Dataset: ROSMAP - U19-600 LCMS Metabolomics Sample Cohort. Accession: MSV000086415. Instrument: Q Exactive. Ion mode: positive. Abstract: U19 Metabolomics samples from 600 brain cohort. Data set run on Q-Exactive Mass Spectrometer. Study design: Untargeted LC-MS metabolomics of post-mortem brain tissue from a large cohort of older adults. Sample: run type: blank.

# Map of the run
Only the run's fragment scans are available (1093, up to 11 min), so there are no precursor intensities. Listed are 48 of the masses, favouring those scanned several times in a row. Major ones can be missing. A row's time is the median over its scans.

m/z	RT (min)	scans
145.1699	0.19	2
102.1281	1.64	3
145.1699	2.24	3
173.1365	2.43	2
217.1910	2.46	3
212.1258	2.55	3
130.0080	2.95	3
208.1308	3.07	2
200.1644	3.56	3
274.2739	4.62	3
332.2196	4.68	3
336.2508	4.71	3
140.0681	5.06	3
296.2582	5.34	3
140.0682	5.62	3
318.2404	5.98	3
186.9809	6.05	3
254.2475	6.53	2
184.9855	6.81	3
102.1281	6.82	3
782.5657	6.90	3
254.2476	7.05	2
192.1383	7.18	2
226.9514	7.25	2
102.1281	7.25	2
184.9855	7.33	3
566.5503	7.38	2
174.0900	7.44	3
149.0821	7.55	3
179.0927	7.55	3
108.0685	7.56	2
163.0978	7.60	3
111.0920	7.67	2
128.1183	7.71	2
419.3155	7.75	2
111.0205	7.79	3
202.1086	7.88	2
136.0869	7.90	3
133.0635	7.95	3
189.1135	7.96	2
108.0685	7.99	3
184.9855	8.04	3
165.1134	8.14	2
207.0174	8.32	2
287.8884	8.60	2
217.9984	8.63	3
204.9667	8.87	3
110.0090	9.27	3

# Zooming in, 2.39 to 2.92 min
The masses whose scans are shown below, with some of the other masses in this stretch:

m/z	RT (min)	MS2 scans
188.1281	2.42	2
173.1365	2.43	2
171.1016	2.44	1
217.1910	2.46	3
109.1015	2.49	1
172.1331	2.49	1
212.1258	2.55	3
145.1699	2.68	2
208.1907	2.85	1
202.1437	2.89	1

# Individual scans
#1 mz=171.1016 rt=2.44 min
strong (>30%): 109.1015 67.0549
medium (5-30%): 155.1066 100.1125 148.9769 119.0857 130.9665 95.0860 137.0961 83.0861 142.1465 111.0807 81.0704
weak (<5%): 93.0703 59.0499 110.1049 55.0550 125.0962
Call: Ion formula C9H15O3+; adduct and structure open.
Peak formulas, by exact mass: m/z 67.0549 C5H7+; m/z 81.0704 C6H9+; m/z 83.0861 C6H11+; m/z 95.0860 C7H11+; m/z 109.1015 C8H13+; m/z 111.0807 C7H11O+

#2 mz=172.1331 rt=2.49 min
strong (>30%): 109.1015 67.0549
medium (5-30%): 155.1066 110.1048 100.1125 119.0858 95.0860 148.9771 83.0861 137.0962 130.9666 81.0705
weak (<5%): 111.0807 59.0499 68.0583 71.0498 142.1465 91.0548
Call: Ion formula C9H18NO2+; adduct and structure open.
Peak formulas, by exact mass: m/z 67.0549 C5H7+; m/z 81.0705 C6H9+; m/z 83.0861 C6H11+; m/z 95.0860 C7H11+; m/z 109.1015 C8H13+; m/z 111.0807 C7H11O+; m/z 119.0858 C9H11+; m/z 137.0962 C9H13O+; m/z 155.1066 C9H15O2+

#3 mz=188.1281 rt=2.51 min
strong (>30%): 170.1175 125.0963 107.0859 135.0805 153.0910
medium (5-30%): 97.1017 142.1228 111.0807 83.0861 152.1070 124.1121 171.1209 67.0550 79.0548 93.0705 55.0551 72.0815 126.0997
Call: Tentatively 9-amino-9-oxononanoic acid, NC(=O)CCCCCCCC(=O)O (C9H17NO3, [M+H]+). Likely class: Fatty Acyls.
Peak formulas, by exact mass: m/z 55.0551 C4H7+; m/z 67.0550 C5H7+; m/z 72.0815 C4H10N+; m/z 79.0548 C6H7+; m/z 83.0861 C6H11+; m/z 93.0705 C7H9+; m/z 97.1017 C7H13+; m/z 107.0859 C8H11+; m/z 111.0807 C7H11O+; m/z 124.1121 C8H14N+; m/z 125.0963 C8H13O+; m/z 135.0805 C9H11O+; m/z 142.1228 C8H16NO+; m/z 152.1070 C9H14NO+; m/z 153.0910 C9H13O2+; m/z 170.1175 C9H16NO2+
Possible structures for C9H17NO3 [M+H]+ (probability): 9-amino-9-oxononanoic acid, NC(=O)CCCCCCCC(=O)O: 51%; 8-amino-7-oxononanoic acid, CC(N)C(=O)CCCCCC(=O)O: 7%; 8-amino-2-methyl-8-oxooctanoic acid, CC(CCCCCC(N)=O)C(=O)O: 5%; none of these: 37%

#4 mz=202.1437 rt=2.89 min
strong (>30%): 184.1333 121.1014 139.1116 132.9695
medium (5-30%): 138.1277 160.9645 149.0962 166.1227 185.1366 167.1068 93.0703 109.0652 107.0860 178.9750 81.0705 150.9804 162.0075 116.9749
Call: Ion formula C10H20NO3+; adduct and structure open.
Peak formulas, by exact mass: m/z 81.0705 C6H9+; m/z 93.0703 C7H9+; m/z 107.0860 C8H11+; m/z 109.0652 C7H9O+; m/z 121.1014 C9H13+; m/z 138.1277 C9H16N+; m/z 139.1116 C9H15O+; m/z 149.0962 C10H13O+; m/z 166.1227 C10H16NO+; m/z 167.1068 C10H15O2+; m/z 184.1333 C10H18NO2+

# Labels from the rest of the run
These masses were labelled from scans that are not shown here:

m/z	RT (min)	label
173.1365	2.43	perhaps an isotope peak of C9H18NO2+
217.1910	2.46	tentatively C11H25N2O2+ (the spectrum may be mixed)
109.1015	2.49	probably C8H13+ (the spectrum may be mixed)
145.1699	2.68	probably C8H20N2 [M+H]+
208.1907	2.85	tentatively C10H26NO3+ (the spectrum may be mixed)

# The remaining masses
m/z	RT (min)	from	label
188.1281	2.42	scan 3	tentatively 9-amino-9-oxononanoic acid, C9H17NO3 [M+H]+
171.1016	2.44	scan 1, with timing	probably [M+H-NH3]+ of the molecule that gives 188.1281 (tentatively 9-amino-9-oxononanoic acid)
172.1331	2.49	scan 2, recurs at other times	C9H18NO2+ (perhaps background, or a peak's tail)
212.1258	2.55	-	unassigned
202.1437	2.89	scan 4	C10H20NO3+

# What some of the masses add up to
- At 2.42 min, 2 masses probably come from one molecule, tentatively 9-amino-9-oxononanoic acid (C9H17NO3): 188.1281 [M+H]+ and 171.1016 [M+H-NH3]+.